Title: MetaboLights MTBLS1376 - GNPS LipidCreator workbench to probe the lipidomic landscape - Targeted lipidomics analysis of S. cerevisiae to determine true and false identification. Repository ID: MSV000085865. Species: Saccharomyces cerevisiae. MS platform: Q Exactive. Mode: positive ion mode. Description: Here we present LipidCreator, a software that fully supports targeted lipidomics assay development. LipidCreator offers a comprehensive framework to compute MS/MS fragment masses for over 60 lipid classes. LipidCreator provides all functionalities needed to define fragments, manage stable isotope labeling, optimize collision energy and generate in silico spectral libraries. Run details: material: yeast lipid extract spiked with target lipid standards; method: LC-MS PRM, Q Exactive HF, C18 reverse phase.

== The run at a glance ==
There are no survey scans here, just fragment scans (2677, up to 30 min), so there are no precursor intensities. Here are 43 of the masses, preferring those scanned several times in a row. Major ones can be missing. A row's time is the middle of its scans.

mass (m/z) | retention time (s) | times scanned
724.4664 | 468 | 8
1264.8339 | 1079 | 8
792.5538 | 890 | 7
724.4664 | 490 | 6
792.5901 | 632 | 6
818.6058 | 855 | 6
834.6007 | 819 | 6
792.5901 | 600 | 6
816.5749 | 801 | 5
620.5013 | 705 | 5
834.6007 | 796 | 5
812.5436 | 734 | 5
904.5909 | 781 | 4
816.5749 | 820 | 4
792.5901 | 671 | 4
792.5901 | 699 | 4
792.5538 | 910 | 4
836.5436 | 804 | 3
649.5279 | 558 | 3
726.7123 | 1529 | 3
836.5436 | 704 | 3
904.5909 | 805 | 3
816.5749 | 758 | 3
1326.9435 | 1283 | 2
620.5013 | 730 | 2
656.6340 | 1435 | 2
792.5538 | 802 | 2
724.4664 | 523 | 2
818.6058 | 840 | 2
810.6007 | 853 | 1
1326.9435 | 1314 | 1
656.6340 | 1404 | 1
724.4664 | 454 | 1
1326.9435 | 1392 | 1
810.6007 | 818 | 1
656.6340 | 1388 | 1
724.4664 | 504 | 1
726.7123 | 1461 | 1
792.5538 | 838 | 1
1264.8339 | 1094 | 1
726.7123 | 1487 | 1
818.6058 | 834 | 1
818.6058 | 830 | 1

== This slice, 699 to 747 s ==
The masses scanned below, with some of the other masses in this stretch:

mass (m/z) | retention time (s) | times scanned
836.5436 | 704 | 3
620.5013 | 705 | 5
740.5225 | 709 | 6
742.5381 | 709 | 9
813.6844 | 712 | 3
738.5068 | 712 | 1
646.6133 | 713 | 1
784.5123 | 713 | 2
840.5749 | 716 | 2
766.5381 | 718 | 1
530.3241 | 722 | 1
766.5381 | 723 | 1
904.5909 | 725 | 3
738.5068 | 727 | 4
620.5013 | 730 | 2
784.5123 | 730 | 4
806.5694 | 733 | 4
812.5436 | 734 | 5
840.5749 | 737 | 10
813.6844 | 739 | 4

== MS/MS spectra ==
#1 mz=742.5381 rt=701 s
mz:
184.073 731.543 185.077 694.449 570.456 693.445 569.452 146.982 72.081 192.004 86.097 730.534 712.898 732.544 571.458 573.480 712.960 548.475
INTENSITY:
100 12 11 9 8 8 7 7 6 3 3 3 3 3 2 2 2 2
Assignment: Best ion formula, uncertain: C41H77NO8P+.
Peaks: 184.073: C5H15NO4P+; 72.081: C4H10N+

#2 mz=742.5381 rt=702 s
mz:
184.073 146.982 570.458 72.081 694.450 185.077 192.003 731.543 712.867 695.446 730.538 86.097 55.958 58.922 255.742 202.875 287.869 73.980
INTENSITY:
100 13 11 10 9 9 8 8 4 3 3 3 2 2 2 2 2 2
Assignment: Best ion formula, uncertain: C41H77NO8P+.
Peaks: 184.073: C5H15NO4P+; 72.081: C4H10N+

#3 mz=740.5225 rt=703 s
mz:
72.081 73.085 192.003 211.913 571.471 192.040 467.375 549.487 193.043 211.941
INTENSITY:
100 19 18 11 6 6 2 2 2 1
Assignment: Best ion formula, uncertain: C41H75NO8P+.
Peaks: 571.471: C37H63O4+ loss of C4H12NO4P; 72.081: C4H10N+

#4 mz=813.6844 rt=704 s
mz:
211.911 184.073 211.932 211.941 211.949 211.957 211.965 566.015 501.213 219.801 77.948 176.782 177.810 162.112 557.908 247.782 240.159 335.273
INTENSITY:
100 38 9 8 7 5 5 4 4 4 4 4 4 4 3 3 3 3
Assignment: Best ion formula, uncertain: C47H94N2O6P+. Much of the strong signal is not assigned to this ion.

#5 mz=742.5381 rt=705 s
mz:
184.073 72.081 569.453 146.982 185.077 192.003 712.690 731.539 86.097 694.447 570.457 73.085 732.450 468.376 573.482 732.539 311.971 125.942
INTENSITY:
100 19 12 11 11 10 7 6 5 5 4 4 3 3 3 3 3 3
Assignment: Best ion formula, uncertain: C41H77NO8P+.
Peaks: 569.453: C30H66O7P+ loss of C11H11NO; 184.073: C5H15NO4P+; 86.097: C5H12N+; 72.081: C4H10N+

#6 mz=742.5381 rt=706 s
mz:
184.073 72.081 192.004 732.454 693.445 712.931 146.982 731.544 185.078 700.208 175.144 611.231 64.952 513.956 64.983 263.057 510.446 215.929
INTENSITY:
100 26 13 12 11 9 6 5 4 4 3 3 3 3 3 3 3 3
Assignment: Best ion formula, uncertain: C41H77NO8P+.
Peaks: 184.073: C5H15NO4P+; 72.081: C4H10N+

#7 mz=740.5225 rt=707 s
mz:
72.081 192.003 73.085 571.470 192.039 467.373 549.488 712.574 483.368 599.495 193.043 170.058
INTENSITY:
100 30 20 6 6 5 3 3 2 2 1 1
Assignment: Best ion formula, uncertain: C41H75NO8P+.
Peaks: 467.373: C28H51O5+; 72.081: C4H10N+

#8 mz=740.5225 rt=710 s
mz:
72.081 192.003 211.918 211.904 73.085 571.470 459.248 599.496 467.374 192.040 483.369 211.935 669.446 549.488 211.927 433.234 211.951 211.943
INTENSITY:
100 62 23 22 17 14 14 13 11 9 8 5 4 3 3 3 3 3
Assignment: Best ion formula, uncertain: C41H75NO8P+.
Peaks: 467.374: C28H51O5+; 72.081: C4H10N+

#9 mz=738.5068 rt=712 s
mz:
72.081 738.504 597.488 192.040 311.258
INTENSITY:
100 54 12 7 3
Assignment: Probably PE 36:5, C41H72NO8P, as [M+H]+.
Peaks: 738.504: C41H73NO8P+ precursor; 597.488: C39H65O4+ loss of C2H8NO4P; 72.081: C4H10N+

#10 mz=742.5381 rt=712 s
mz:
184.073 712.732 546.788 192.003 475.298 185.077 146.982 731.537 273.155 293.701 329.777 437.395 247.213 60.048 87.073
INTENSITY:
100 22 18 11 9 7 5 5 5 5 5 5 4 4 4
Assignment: Likely formula C41H76NO8P ([M+H]+, ion C41H77NO8P+). Likely class: Glycerophospholipids.
Peaks: 184.073: C5H15NO4P+

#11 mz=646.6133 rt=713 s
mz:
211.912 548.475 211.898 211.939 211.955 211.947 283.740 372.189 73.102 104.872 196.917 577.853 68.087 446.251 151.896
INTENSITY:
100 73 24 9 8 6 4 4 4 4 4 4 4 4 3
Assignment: Reads as inorganic or metal-containing ion.

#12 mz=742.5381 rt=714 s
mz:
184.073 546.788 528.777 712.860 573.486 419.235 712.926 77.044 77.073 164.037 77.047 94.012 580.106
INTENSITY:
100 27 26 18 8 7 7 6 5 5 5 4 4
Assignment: Best ion formula, uncertain: C41H77NO8P+. A better scan would help confirm this.
Peaks: 184.073: C5H15NO4P+

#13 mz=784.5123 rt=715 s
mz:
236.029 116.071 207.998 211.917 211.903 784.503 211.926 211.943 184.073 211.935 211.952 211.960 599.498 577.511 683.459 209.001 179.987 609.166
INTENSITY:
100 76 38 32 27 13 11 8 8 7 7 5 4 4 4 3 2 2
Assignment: Probably PS 36:4, C42H74NO10P, as [M+H]+. A better scan would help confirm this.
Peaks: 184.073: C5H15NO4P+; 116.071: C5H10NO2+

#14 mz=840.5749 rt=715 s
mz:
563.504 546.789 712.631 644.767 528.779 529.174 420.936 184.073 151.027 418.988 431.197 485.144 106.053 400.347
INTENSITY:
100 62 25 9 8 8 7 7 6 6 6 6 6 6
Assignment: Best ion formula, uncertain: C46H83NO10P+.
Peaks: 563.504: C36H67O4+; 184.073: C5H15NO4P+

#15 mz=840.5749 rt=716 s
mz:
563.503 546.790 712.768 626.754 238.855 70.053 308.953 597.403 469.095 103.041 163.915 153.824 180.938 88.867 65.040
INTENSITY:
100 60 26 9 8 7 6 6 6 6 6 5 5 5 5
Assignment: Best ion formula, uncertain: C46H83NO10P+.
Peaks: 563.503: C36H67O4+

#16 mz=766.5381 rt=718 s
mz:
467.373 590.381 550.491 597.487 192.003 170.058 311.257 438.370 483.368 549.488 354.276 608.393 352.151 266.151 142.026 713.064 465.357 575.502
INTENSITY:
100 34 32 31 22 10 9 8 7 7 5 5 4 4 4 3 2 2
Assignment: Likely formula C43H76NO8P ([M+H]+, ion C43H77NO8P+). Likely class: Glycerophospholipids.
Peaks: 590.381: C30H57NO8P+ loss of C13H20; 549.488: C35H65O4+; 467.373: C28H51O5+; 438.370: C23H53NO4P+; 354.276: C17H41NO4P+; 266.151: C11H25NO4P+; 170.058: C4H13NO4P+; 142.026: C2H9NO4P+
Chance of each structure for C43H76NO8P [M+H]+: CCC=CCC=CCC=CCC=CCC=CCCCC(=O)OC(COC(=O)CCCCCCCCCCCCCCC)COP(=O)(O)OCCN(C)C: 4%; CCCCCC=CCC=CCC=CCC=CCCCC(=O)OCC(COP(=O)(O)OCCN(C)C)OC(=O)CCCCCCCC=CCCCCCC: 3%; CCC=CCC=CCC=CCC=CCCCCC(=O)OC(COC(=O)CCCCCCCC=CCCCCCCCC)COP(=O)(O)OCCN(C)C: 3%; not listed: 90%

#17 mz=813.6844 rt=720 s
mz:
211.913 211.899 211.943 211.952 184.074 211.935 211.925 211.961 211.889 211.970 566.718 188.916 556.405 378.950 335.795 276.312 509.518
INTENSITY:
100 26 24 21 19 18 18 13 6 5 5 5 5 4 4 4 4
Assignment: Best ion formula, uncertain: C47H94N2O6P+. Much of the strong signal is not assigned to this ion.

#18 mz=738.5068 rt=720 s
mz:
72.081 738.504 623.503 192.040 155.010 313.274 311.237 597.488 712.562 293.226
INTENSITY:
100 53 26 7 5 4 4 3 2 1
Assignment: A weak lead: PE 36:5, C41H72NO8P, [M+H]+.
Peaks: 738.504: C41H73NO8P+ precursor; 623.503: C37H70NO4P+•; 313.274: C19H37O3+; 155.010: C3H8O5P+; 72.081: C4H10N+

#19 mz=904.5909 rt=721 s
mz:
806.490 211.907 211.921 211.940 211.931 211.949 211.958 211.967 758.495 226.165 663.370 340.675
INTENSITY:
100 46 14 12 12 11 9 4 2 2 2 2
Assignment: Best ion formula, uncertain: C47H87NO13P+. A better scan would help confirm this.

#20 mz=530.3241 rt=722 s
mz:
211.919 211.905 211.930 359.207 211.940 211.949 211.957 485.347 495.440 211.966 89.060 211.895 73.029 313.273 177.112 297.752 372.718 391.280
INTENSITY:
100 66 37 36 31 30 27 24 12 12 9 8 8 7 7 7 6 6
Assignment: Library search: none. No formula scored well. Fragments with one fitting formula: 73.029 C3H5O2+.

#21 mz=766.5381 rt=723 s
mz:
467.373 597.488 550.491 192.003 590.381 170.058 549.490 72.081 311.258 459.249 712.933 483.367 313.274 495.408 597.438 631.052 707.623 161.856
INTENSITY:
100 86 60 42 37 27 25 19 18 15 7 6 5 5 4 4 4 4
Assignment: Likely formula C43H76NO8P ([M+H]+, ion C43H77NO8P+). Likely class: Glycerophospholipids.
Peaks: 597.488: C39H65O4+ loss of C4H12NO4P; 590.381: C30H57NO8P+ loss of C13H20; 467.373: C28H51O5+; 313.274: C19H37O3+; 311.258: C19H35O3+; 170.058: C4H13NO4P+; 72.081: C4H10N+
Chance of each structure for C43H76NO8P [M+H]+: CCC=CCC=CCC=CCC=CCC=CCCCC(=O)OC(COC(=O)CCCCCCCCCCCCCCC)COP(=O)(O)OCCN(C)C: 4%; CCCCCC=CCC=CCC=CCC=CCCCC(=O)OCC(COP(=O)(O)OCCN(C)C)OC(=O)CCCCCCCC=CCCCCCC: 3%; CCC=CCC=CCC=CCC=CCCCCC(=O)OC(COC(=O)CCCCCCCC=CCCCCCCCC)COP(=O)(O)OCCN(C)C: 3%; not listed: 90%

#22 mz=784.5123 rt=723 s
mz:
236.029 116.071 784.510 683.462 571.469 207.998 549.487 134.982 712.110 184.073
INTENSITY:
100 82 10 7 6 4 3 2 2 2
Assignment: Probably PS 36:4, C42H74NO10P, as [M+H]+. A better scan would help confirm this.
Peaks: 784.510: C42H75NO10P+ precursor; 116.071: C5H10NO2+

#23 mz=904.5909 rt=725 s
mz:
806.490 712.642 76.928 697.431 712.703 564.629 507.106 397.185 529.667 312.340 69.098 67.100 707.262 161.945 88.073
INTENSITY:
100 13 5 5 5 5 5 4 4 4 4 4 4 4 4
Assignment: Best ion formula, uncertain: C47H87NO13P+. A better scan would help confirm this.

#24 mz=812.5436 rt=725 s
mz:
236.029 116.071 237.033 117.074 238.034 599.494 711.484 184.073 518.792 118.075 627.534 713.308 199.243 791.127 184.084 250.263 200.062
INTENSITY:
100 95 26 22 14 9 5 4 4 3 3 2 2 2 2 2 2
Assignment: A weak lead: PS 38:4, C44H78NO10P, [M+H]+. A better scan would help confirm this.
Peaks: 184.073: C5H15NO4P+; 116.071: C5H10NO2+

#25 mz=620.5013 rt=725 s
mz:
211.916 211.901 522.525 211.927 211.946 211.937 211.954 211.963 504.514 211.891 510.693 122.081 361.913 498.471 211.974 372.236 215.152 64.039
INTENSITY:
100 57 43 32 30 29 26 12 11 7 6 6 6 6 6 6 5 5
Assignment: The ion is C34H71NO6P+. Much of the strong signal is not assigned to this ion.

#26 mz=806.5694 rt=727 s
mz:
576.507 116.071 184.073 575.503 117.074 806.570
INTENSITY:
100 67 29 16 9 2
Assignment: Best ion formula, uncertain: C46H81NO8P+. Likely class: Glycerophospholipids.
Peaks: 806.570: C46H81NO8P+ precursor; 575.503: C37H67O4+; 184.073: C5H15NO4P+; 116.071: C5H10NO2+

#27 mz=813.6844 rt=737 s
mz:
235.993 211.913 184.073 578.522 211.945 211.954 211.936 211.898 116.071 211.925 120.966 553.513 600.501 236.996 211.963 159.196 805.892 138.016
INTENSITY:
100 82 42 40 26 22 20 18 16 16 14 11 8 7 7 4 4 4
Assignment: The ion is C47H94N2O6P+. A better scan would help confirm this. Much of the strong signal is not assigned to this ion.

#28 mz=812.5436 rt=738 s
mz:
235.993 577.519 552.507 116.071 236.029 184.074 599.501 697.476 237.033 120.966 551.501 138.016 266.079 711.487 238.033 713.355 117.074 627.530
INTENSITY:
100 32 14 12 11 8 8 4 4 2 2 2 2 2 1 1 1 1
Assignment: A weak lead: PS 38:4, C44H78NO10P, [M+H]+. A better scan would help confirm this.
Peaks: 577.519: C37H69O4+; 184.074: C5H15NO4P+; 116.071: C5H10NO2+

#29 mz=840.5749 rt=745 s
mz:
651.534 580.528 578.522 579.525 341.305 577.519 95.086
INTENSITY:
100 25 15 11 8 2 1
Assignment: Level 3: PG 40:6 | C46H79O10P | [M+NH4]+.
Peaks: 341.305: C21H41O3+

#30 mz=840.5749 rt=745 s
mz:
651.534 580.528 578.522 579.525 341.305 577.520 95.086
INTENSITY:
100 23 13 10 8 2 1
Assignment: PG 40:6, C46H79O10P, [M+NH4]+; phosphatidylglycerol (or its isomer BMP) by its class-specific fragments.
Peaks: 341.305: C21H41O3+

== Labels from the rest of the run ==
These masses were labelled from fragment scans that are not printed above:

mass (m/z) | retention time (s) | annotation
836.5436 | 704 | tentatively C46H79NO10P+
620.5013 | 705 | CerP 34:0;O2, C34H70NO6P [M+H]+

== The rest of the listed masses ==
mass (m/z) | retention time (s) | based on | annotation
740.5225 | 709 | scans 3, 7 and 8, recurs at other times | tentatively C41H75NO8P+ (perhaps background, or a peak's tail)
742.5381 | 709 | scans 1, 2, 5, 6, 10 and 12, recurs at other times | probably C41H76NO8P [M+H]+ (perhaps background, or a peak's tail)
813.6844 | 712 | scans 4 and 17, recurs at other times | tentatively C47H94N2O6P+ (the spectrum may be mixed) (perhaps background, or a peak's tail)
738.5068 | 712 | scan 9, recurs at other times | likely PE 36:5, C41H72NO8P [M+H]+ (perhaps background, or a peak's tail)
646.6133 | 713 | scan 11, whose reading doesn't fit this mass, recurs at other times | no label (perhaps background, or a peak's tail)
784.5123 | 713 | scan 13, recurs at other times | likely PS 36:4, C42H74NO10P [M+H]+ (perhaps background, or a peak's tail)
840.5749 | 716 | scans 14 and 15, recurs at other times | tentatively C46H83NO10P+ (perhaps background, or a peak's tail)
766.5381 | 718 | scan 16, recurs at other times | probably C43H76NO8P [M+H]+ (perhaps background, or a peak's tail)
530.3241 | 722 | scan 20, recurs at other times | no label (perhaps background, or a peak's tail)
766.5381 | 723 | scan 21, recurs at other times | probably C43H76NO8P [M+H]+ (perhaps background, or a peak's tail)
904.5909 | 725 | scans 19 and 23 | tentatively C47H87NO13P+
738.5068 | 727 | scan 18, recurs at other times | tentatively PE 36:5, C41H72NO8P [M+H]+ (perhaps background, or a peak's tail)
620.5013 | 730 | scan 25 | probably C34H71NO6P+ (the spectrum may be mixed)
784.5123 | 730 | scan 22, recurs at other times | likely PS 36:4, C42H74NO10P [M+H]+ (perhaps background, or a peak's tail)
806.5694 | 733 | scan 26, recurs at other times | tentatively C46H81NO8P+ (perhaps background, or a peak's tail)
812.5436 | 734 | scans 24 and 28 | tentatively PS 38:4, C44H78NO10P [M+H]+
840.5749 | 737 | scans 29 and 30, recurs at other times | PG 40:6 or its isomer BMP, C46H79O10P [M+NH4]+ (perhaps background, or a peak's tail)
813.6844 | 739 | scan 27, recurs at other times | probably C47H94N2O6P+ (the spectrum may be mixed) (perhaps background, or a peak's tail)